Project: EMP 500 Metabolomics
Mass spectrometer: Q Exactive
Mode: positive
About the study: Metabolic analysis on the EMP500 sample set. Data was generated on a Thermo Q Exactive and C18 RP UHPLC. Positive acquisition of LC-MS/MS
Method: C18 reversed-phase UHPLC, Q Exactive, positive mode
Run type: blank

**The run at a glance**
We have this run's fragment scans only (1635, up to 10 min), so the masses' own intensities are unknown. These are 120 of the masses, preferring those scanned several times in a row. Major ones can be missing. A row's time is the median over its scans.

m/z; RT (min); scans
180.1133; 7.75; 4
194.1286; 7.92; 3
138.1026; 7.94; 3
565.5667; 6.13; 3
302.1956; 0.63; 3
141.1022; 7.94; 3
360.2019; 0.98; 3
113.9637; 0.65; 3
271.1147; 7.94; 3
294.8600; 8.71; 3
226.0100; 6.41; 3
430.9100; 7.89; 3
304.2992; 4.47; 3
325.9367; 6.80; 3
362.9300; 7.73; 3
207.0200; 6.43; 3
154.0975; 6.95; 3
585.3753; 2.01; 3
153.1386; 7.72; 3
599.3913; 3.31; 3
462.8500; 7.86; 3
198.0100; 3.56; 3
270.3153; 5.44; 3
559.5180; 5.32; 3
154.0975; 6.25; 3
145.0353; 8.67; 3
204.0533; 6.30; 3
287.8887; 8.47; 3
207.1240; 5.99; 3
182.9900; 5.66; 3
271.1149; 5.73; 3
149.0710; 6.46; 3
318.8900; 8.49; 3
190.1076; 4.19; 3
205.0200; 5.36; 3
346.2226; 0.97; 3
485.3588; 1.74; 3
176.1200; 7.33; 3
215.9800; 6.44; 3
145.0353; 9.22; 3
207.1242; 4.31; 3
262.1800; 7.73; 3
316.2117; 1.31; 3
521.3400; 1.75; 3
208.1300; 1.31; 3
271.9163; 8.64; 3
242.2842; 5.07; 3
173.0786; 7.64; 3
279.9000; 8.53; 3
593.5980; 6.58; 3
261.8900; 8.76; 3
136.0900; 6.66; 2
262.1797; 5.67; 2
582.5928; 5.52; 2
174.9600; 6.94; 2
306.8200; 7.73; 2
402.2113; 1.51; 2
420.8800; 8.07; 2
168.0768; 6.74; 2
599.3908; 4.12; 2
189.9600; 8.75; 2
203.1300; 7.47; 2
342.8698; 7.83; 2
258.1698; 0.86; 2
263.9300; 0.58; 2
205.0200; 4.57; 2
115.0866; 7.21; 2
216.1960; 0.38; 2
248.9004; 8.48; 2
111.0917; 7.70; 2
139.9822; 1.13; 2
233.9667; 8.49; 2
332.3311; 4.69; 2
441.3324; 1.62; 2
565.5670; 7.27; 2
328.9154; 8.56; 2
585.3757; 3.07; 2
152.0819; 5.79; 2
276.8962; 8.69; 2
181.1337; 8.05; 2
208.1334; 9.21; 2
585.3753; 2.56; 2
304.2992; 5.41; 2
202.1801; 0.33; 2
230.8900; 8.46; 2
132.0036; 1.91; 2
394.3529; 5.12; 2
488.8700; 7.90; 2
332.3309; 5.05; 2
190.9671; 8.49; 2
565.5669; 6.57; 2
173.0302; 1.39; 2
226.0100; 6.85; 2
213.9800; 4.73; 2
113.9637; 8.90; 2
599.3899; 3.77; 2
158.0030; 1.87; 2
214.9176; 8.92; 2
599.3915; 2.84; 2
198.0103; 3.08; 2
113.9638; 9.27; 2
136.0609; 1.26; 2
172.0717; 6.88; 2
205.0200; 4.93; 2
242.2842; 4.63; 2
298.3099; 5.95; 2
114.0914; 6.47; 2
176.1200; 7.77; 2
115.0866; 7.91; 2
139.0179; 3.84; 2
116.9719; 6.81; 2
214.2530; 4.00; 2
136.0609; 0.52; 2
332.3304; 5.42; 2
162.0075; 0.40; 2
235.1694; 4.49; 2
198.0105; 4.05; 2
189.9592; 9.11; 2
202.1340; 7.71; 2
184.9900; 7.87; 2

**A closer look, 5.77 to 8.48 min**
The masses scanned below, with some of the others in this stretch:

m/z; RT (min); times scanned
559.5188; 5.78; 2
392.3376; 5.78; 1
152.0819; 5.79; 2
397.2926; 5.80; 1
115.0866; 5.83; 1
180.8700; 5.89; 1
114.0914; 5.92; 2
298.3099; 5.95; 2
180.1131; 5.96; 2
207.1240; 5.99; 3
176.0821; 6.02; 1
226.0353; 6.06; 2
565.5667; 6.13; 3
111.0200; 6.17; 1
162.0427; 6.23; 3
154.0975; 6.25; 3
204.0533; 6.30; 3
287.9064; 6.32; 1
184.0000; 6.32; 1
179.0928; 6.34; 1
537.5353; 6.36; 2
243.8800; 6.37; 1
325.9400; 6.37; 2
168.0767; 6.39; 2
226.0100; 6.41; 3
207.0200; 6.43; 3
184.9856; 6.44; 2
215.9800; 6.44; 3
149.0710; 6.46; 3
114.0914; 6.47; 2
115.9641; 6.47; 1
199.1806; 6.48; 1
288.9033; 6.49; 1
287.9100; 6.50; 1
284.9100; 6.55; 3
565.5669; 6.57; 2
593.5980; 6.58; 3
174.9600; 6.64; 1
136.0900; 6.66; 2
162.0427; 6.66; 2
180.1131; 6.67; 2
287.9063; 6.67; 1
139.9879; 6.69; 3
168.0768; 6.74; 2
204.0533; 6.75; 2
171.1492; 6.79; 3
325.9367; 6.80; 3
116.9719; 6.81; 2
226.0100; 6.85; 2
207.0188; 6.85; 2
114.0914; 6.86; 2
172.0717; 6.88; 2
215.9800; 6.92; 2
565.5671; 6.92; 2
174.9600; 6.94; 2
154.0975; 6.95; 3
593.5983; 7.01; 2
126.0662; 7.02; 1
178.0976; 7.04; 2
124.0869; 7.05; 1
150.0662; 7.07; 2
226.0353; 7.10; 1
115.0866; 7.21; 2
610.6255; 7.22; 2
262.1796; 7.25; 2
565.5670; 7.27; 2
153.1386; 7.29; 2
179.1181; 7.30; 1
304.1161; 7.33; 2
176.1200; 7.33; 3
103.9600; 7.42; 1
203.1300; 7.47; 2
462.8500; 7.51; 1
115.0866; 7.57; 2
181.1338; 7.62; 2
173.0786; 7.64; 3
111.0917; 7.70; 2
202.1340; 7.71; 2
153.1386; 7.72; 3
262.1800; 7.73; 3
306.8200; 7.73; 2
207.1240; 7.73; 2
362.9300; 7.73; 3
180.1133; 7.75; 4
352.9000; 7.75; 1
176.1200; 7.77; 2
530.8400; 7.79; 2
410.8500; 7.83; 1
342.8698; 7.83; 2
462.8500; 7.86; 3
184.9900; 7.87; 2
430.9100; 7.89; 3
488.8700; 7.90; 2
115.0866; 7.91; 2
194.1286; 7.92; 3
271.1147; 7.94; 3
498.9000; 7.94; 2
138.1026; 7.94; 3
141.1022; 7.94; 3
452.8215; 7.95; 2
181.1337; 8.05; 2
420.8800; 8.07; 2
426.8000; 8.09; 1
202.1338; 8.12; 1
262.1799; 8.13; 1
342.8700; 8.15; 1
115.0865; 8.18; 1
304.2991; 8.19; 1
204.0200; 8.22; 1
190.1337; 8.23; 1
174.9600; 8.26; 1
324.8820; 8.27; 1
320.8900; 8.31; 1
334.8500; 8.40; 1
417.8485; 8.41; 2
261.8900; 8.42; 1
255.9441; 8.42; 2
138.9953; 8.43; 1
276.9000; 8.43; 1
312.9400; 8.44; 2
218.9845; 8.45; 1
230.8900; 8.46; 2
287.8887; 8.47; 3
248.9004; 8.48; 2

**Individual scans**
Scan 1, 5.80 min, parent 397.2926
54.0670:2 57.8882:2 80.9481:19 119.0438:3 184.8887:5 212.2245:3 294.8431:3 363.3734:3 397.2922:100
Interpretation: Best ion formula, uncertain: C21H42NaO5+. This ion alone may not settle the call.

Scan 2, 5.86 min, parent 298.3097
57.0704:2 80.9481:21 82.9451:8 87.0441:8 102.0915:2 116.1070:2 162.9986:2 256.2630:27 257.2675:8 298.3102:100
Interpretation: Best ion formula, uncertain: C19H40NO+. This scan alone may not settle the call.

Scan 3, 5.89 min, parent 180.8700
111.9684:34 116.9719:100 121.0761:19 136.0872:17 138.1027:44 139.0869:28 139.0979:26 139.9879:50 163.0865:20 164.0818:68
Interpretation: Unassigned.

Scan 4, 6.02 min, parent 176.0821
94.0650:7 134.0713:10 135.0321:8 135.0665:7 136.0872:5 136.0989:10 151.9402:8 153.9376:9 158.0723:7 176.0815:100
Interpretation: Best ion formula, uncertain: C9H10N3O+.

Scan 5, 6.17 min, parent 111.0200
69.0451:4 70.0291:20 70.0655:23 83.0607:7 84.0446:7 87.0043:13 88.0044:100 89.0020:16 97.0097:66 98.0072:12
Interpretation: No confident match or formula.

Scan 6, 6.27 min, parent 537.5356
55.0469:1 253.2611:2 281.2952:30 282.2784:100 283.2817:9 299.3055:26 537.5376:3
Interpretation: [M+H]+ of C34H68N2O2; a weak lead is N-[2-(hexadecanoylamino)ethyl]hexadecanamide, CCCCCCCCCCCCCCCC(=O)NCCNC(=O)CCCCCCCCCCCCCCC or something close to it. (p = 0.68). Class: Fatty Acyls.
Fragment ions:
281.2952: C18H37N2+
282.2784: C18H36NO+
299.3055: C18H39N2O+
537.5376: precursor

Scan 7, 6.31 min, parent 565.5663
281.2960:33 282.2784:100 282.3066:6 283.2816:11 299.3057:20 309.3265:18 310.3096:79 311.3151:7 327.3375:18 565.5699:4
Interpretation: Likely N-[2-(hexadecanoylamino)ethyl]octadecanamide, CCCCCCCCCCCCCCCCCC(=O)NCCNC(=O)CCCCCCCCCCCCCCC or a close isomer (C36H72N2O2, [M+H]+). (p = 0.73).
Fragment ions:
281.2960: C18H37N2+
282.2784: C18H36NO+
299.3057: C18H39N2O+
309.3265: C20H41N2+
310.3096: C20H40NO+
327.3375: C20H43N2O+
565.5699: precursor

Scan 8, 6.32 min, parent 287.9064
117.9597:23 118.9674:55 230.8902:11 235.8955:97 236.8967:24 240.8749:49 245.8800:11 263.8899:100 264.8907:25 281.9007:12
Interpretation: Reads as inorganic or metal-containing ion. (p = 0.80)

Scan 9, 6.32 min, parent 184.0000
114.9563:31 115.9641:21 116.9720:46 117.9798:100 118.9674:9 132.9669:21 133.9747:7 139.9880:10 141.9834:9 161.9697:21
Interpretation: Reads as inorganic or metal-containing ion. (p = 0.80)

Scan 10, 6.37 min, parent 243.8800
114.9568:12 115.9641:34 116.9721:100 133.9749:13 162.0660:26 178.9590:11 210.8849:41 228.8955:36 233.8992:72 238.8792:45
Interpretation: Reads as inorganic or metal-containing ion. (p = 0.80)

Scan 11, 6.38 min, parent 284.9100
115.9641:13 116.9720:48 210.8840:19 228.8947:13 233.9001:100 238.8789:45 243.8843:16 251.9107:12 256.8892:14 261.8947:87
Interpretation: Reads as inorganic or metal-containing ion. (p = 0.80)

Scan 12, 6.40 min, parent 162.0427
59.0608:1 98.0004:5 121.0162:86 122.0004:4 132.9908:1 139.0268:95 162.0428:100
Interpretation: Reads as calcium adduct ion (CaC2H10N4O2+). (p = 0.67)

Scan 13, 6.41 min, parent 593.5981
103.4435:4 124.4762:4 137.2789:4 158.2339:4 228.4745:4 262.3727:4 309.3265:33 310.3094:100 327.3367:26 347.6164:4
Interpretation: Likely CCCCCCCCCCCCCCCCCC(=O)NCCNC(=O)CCCCCCCCCCCCCCCCC or a close isomer (C38H76N2O2, [M+H]+). (p = 0.75). Class: Fatty Acyls.
Fragment ions:
309.3265: C20H41N2+
310.3094: C20H40NO+
327.3367: C20H43N2O+

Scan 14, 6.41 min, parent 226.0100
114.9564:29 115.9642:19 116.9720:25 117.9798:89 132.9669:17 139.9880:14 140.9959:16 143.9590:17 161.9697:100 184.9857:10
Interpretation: Reads as inorganic or metal-containing ion. (p = 0.80)

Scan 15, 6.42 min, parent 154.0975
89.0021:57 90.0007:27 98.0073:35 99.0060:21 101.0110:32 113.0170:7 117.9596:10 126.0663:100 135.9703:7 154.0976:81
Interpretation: Likely formula C7H11N3O ([M+H]+, ion C7H12N3O+).

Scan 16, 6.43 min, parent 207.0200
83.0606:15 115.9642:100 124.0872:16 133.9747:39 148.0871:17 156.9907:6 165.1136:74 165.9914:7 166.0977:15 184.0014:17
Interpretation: Unassigned.

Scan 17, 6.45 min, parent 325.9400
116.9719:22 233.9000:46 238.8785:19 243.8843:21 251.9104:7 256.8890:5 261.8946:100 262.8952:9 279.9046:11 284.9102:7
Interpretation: Reads as inorganic or metal-containing ion. (p = 0.80)

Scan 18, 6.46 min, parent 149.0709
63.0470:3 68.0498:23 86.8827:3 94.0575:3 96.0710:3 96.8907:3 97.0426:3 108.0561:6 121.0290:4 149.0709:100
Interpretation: Likely formula C8H8N2O ([M+H]+, ion C8H9N2O+). (p = 0.76).
Structure candidates for C8H8N2O [M+H]+, most likely first:
0.10 1-(1-ethenylimidazol-2-yl)prop-2-en-1-one, C=CC(=O)c1nccn1C=C
0.05 5-(prop-2-ynoxymethyl)pyrimidine, C#CCOCc1cncnc1
0.85 other
Fragment ions:
68.0498: C4H6N+ loss of C4H3NO
108.0561: C7H8O+•
149.0709: precursor

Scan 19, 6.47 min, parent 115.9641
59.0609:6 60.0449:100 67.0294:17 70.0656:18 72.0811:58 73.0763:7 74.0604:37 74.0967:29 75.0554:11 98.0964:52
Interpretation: No annotation.

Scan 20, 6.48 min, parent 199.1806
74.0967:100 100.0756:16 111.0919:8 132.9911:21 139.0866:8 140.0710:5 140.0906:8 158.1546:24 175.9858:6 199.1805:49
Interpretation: Likely formula C11H22N2O ([M+H]+, ion C11H23N2O+). (p = 0.81).
Structure candidates for C11H22N2O [M+H]+, most likely first:
0.36 3-cyclohexyl-1,1-diethylurea, CCN(CC)C(=O)NC1CCCCC1
0.64 other
Fragment ions:
74.0967: C4H12N+
100.0756: C5H10NO+ loss of C6H13N
111.0919: C6H11N2+ loss of C5H12O
158.1546: C9H20NO+ loss of C2H3N
199.1805: precursor

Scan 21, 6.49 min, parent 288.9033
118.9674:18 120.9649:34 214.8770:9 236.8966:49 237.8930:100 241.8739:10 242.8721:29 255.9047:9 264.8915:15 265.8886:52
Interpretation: Reads as inorganic or metal-containing ion. (p = 0.80)

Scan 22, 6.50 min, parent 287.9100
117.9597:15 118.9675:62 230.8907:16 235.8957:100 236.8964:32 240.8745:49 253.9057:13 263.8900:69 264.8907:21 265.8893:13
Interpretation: Reads as inorganic or metal-containing ion. (p = 0.80)

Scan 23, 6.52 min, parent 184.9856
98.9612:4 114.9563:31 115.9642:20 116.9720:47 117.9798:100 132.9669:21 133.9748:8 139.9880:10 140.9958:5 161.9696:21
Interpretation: Reads as inorganic or metal-containing ion. (p = 0.80)

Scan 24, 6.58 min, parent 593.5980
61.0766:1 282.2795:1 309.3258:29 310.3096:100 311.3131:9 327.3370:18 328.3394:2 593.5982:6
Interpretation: Likely CCCCCCCCCCCCCCCCCC(=O)NCCNC(=O)CCCCCCCCCCCCCCCCC or a close isomer (C38H76N2O2, [M+H]+). (p = 0.75).
Fragment ions:
309.3258: C20H41N2+
310.3096: C20H40NO+
327.3370: C20H43N2O+
593.5982: precursor

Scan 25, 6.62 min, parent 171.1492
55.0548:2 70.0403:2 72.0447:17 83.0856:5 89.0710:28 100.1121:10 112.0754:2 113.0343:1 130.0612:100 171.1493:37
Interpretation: Likely formula C9H18N2O ([M+H]+, ion C9H19N2O+). Some main peaks are unassigned, so the spectrum may be mixed.

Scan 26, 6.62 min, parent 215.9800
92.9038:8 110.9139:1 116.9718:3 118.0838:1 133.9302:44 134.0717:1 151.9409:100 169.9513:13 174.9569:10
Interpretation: Reads as inorganic or metal-containing ion. (p = 0.80)

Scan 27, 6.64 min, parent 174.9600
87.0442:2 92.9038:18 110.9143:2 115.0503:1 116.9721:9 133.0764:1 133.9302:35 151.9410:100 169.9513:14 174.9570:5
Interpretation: Reads as inorganic or metal-containing ion. (p = 0.80)

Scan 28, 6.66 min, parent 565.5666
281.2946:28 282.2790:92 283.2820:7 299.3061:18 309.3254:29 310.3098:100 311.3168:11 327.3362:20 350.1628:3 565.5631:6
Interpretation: Likely N-[2-(hexadecanoylamino)ethyl]octadecanamide, CCCCCCCCCCCCCCCCCC(=O)NCCNC(=O)CCCCCCCCCCCCCCC or a close isomer (C36H72N2O2, [M+H]+). (p = 0.73). Class: Fatty Acyls.
Fragment ions:
281.2946: C18H37N2+
282.2790: C18H36NO+
299.3061: C18H39N2O+
309.3254: C20H41N2+
310.3098: C20H40NO+
327.3362: C20H43N2O+
565.5631: precursor

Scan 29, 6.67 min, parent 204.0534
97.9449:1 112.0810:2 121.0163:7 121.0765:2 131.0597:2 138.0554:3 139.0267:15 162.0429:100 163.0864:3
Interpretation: Likely formula C8H11N3O ([M+K]+, ion C8H11KN3O+). (p = 0.86). Class: Organonitrogen compounds. This ion alone may not settle the call.
Fragment ions:
121.0163: C4H6KN2+ loss of C4H5NO
139.0267: C4H8KN2O+ loss of C4H3N
162.0429: C6H9KN3+ loss of C2H2O

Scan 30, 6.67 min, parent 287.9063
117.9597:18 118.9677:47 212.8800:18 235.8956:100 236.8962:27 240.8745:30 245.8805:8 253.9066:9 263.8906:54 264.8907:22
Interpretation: Reads as inorganic or metal-containing ion. (p = 0.80)

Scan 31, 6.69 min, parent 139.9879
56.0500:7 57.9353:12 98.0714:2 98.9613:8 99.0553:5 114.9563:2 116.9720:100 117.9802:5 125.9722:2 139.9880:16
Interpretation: Reads as nickel adduct ion (NiC4H6N2+). (p = 0.60)

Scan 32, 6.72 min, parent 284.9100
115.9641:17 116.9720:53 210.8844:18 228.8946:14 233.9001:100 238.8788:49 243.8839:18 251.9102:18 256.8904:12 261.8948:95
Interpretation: Reads as inorganic or metal-containing ion. (p = 0.80)

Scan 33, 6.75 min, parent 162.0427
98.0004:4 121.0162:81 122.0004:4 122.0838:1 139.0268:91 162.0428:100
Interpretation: Reads as calcium adduct ion (CaC2H10N4O2+). (p = 0.67)

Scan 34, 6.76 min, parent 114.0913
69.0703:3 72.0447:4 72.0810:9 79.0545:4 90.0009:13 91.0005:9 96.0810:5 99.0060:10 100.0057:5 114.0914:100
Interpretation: Likely formula C6H11NO ([M+H]+, ion C6H12NO+).

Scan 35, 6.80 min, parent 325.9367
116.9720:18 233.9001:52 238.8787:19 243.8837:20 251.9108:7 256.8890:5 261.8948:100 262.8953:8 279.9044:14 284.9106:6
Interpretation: Reads as inorganic or metal-containing ion. (p = 0.80)

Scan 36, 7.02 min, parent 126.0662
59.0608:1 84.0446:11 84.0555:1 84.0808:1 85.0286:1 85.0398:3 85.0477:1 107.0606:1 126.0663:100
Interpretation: [M+H]+ of C5H7N3O; best candidate, uncertain: 2-amino-4-hydroxy-6-methylpyrimidine, Cc1cc(O)nc(N)n1. (p = 0.70).
Structure candidates for C5H7N3O [M+H]+, most likely first:
0.70 2-amino-4-hydroxy-6-methylpyrimidine, Cc1cc(O)nc(N)n1
0.30 other
Fragment ions:
59.0608: C2H7N2+ loss of C3HNO
84.0446: C4H6NO+ loss of CH2N2
84.0555: C3H6N3+ loss of C2H2O
85.0398: C3H5N2O+ loss of C2H3N
126.0663: precursor

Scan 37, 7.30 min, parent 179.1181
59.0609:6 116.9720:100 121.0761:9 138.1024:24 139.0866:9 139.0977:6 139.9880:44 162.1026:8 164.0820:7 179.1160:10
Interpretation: Best ion formula, uncertain: C10H15N2O+. The call may need more than this one scan. Some main peaks are unassigned, so the spectrum may be mixed.

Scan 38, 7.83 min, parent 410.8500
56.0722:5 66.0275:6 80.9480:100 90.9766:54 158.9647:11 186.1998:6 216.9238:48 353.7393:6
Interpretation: Reads as inorganic or metal-containing ion. (p = 0.80)

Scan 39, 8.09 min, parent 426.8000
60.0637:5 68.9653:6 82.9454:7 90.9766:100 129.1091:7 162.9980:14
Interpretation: Reads as inorganic or metal-containing ion. (p = 0.80)

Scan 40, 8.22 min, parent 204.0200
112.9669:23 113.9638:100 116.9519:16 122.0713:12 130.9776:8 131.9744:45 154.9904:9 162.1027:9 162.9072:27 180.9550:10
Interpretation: Reads as inorganic or metal-containing ion. (p = 0.80)

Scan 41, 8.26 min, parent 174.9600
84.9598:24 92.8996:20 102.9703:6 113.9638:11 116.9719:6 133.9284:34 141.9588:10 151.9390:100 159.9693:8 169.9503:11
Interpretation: Reads as inorganic or metal-containing ion. (p = 0.80)

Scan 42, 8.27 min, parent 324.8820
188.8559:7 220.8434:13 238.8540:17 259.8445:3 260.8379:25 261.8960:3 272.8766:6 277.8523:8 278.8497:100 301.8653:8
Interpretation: Reads as inorganic or metal-containing ion. (p = 0.80)

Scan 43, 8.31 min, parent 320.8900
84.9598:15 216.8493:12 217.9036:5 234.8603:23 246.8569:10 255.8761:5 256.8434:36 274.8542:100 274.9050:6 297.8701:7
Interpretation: Reads as inorganic or metal-containing ion. (p = 0.80)

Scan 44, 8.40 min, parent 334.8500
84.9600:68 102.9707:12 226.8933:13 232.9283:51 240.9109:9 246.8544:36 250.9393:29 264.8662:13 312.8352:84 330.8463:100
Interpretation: Reads as inorganic or metal-containing ion. (p = 0.80)

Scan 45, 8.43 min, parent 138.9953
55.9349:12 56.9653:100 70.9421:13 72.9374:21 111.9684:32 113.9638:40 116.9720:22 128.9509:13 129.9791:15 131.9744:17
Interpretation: Reads as inorganic or metal-containing ion. (p = 0.80)

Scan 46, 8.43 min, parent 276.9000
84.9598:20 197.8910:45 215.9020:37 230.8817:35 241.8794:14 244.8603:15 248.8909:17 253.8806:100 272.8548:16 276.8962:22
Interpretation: Reads as inorganic or metal-containing ion. (p = 0.80)

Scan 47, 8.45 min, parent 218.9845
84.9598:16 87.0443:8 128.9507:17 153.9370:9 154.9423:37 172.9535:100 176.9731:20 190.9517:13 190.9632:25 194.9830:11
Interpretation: Reads as inorganic or metal-containing ion. (p = 0.80)

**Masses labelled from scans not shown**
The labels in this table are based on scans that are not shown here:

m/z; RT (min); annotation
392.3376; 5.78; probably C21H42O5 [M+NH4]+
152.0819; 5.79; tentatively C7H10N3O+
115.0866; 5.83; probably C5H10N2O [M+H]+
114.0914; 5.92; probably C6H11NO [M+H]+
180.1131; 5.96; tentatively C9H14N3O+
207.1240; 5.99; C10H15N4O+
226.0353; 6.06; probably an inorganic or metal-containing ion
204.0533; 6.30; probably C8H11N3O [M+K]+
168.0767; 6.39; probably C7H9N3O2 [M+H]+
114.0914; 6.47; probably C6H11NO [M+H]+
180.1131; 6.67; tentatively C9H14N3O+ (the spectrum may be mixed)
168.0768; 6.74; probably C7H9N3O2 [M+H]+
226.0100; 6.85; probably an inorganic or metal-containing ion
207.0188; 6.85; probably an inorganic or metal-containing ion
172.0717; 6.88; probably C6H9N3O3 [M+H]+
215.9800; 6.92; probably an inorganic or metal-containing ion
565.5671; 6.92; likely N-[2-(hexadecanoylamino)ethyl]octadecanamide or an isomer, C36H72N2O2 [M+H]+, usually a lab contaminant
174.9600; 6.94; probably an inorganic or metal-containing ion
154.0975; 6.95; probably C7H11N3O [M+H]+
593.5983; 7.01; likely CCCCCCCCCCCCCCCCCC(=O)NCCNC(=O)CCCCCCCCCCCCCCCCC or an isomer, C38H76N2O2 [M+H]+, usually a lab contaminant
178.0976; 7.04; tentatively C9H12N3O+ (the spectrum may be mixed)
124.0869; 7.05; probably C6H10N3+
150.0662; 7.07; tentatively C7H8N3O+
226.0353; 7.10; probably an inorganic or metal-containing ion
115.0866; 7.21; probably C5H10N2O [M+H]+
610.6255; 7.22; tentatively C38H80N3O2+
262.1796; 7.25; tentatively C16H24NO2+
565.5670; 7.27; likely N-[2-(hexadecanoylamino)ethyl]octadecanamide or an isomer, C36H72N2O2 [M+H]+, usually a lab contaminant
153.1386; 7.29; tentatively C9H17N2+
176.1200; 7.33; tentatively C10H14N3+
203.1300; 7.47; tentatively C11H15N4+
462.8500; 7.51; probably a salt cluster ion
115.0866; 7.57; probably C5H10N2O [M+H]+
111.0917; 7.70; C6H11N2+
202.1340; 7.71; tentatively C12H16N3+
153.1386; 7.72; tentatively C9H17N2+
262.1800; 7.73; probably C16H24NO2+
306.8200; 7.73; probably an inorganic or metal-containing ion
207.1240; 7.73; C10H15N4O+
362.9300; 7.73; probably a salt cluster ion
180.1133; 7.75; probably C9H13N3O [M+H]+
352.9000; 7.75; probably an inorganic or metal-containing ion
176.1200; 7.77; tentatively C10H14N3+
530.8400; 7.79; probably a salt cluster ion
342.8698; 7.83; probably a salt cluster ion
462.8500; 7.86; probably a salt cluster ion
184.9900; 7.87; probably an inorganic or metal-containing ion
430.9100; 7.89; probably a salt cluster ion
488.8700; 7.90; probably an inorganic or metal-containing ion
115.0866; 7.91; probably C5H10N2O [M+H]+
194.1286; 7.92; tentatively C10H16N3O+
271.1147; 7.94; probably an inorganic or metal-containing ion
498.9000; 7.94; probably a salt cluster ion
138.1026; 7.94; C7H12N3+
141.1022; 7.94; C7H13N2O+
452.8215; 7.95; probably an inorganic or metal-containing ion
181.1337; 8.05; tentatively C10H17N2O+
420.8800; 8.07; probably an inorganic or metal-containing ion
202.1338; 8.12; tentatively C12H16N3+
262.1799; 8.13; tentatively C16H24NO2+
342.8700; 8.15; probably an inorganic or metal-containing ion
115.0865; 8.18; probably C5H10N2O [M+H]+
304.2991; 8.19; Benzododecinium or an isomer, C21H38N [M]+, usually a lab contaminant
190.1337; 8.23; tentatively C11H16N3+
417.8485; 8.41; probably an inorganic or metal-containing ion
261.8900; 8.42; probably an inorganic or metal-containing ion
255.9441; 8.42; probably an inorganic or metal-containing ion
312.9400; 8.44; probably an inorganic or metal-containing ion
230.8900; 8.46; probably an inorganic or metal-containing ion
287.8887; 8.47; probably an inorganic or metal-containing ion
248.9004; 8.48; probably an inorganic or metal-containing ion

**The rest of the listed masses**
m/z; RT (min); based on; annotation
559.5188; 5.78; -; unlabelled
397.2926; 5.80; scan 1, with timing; probably [M+Na]+ of the molecule that gives 392.3376 (C21H42O5)
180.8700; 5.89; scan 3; unlabelled
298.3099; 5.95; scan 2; tentatively C19H40NO+
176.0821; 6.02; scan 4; tentatively C9H10N3O+
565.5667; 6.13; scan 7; likely N-[2-(hexadecanoylamino)ethyl]octadecanamide or an isomer, C36H72N2O2 [M+H]+, usually a lab contaminant
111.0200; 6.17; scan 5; unlabelled
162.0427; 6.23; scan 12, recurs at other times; probably a calcium adduct ion (perhaps background, or a peak's tail)
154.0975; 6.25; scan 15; probably C7H11N3O [M+H]+
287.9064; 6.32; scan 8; probably an inorganic or metal-containing ion
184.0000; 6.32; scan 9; probably an inorganic or metal-containing ion
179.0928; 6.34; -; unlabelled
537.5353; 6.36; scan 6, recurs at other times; tentatively N-[2-(hexadecanoylamino)ethyl]hexadecanamide or an isomer, C34H68N2O2 [M+H]+, usually a lab contaminant (perhaps background, or a peak's tail)
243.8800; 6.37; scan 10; probably an inorganic or metal-containing ion
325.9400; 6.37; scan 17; probably an inorganic or metal-containing ion
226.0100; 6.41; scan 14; probably an inorganic or metal-containing ion
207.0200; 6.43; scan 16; unlabelled
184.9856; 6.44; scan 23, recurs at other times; probably an inorganic or metal-containing ion (perhaps background, or a peak's tail)
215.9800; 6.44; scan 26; probably an inorganic or metal-containing ion
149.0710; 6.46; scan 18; probably C8H8N2O [M+H]+
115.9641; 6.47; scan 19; unlabelled
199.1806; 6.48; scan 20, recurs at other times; probably C11H22N2O [M+H]+ (perhaps background, or a peak's tail)
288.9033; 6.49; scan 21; probably an inorganic or metal-containing ion
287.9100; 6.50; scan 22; probably an inorganic or metal-containing ion
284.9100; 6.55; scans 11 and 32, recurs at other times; probably an inorganic or metal-containing ion (perhaps background, or a peak's tail)
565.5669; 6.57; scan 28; likely N-[2-(hexadecanoylamino)ethyl]octadecanamide or an isomer, C36H72N2O2 [M+H]+, usually a lab contaminant
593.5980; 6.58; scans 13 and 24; likely CCCCCCCCCCCCCCCCCC(=O)NCCNC(=O)CCCCCCCCCCCCCCCCC or an isomer, C38H76N2O2 [M+H]+, usually a lab contaminant
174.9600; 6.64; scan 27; probably an inorganic or metal-containing ion
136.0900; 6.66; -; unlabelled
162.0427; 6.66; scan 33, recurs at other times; probably a calcium adduct ion (perhaps background, or a peak's tail)
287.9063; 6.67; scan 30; probably an inorganic or metal-containing ion
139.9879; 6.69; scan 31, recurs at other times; probably a nickel adduct ion (perhaps background, or a peak's tail)
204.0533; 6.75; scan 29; probably C8H11N3O [M+K]+
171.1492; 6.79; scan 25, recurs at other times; probably C9H18N2O [M+H]+ (the spectrum may be mixed) (perhaps background, or a peak's tail)
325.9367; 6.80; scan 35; probably an inorganic or metal-containing ion
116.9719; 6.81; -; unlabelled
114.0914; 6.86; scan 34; probably C6H11NO [M+H]+
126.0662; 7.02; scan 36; tentatively 2-amino-4-hydroxy-6-methylpyrimidine, C5H7N3O [M+H]+
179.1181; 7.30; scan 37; tentatively C10H15N2O+ (the spectrum may be mixed)
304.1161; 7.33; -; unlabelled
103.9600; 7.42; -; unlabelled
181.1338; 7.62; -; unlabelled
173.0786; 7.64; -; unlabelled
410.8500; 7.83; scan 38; probably an inorganic or metal-containing ion
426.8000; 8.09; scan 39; probably an inorganic or metal-containing ion
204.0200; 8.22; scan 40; probably an inorganic or metal-containing ion
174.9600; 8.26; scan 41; probably an inorganic or metal-containing ion
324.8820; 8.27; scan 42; probably an inorganic or metal-containing ion
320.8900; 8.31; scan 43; probably an inorganic or metal-containing ion
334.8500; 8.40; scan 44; probably an inorganic or metal-containing ion
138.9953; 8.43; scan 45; probably an inorganic or metal-containing ion
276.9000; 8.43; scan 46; probably an inorganic or metal-containing ion
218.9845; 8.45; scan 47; probably an inorganic or metal-containing ion

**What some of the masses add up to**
- At 5.78 min, 2 masses probably come from one molecule, C21H42O5: 392.3376 [M+NH4]+ and 397.2926 [M+Na]+.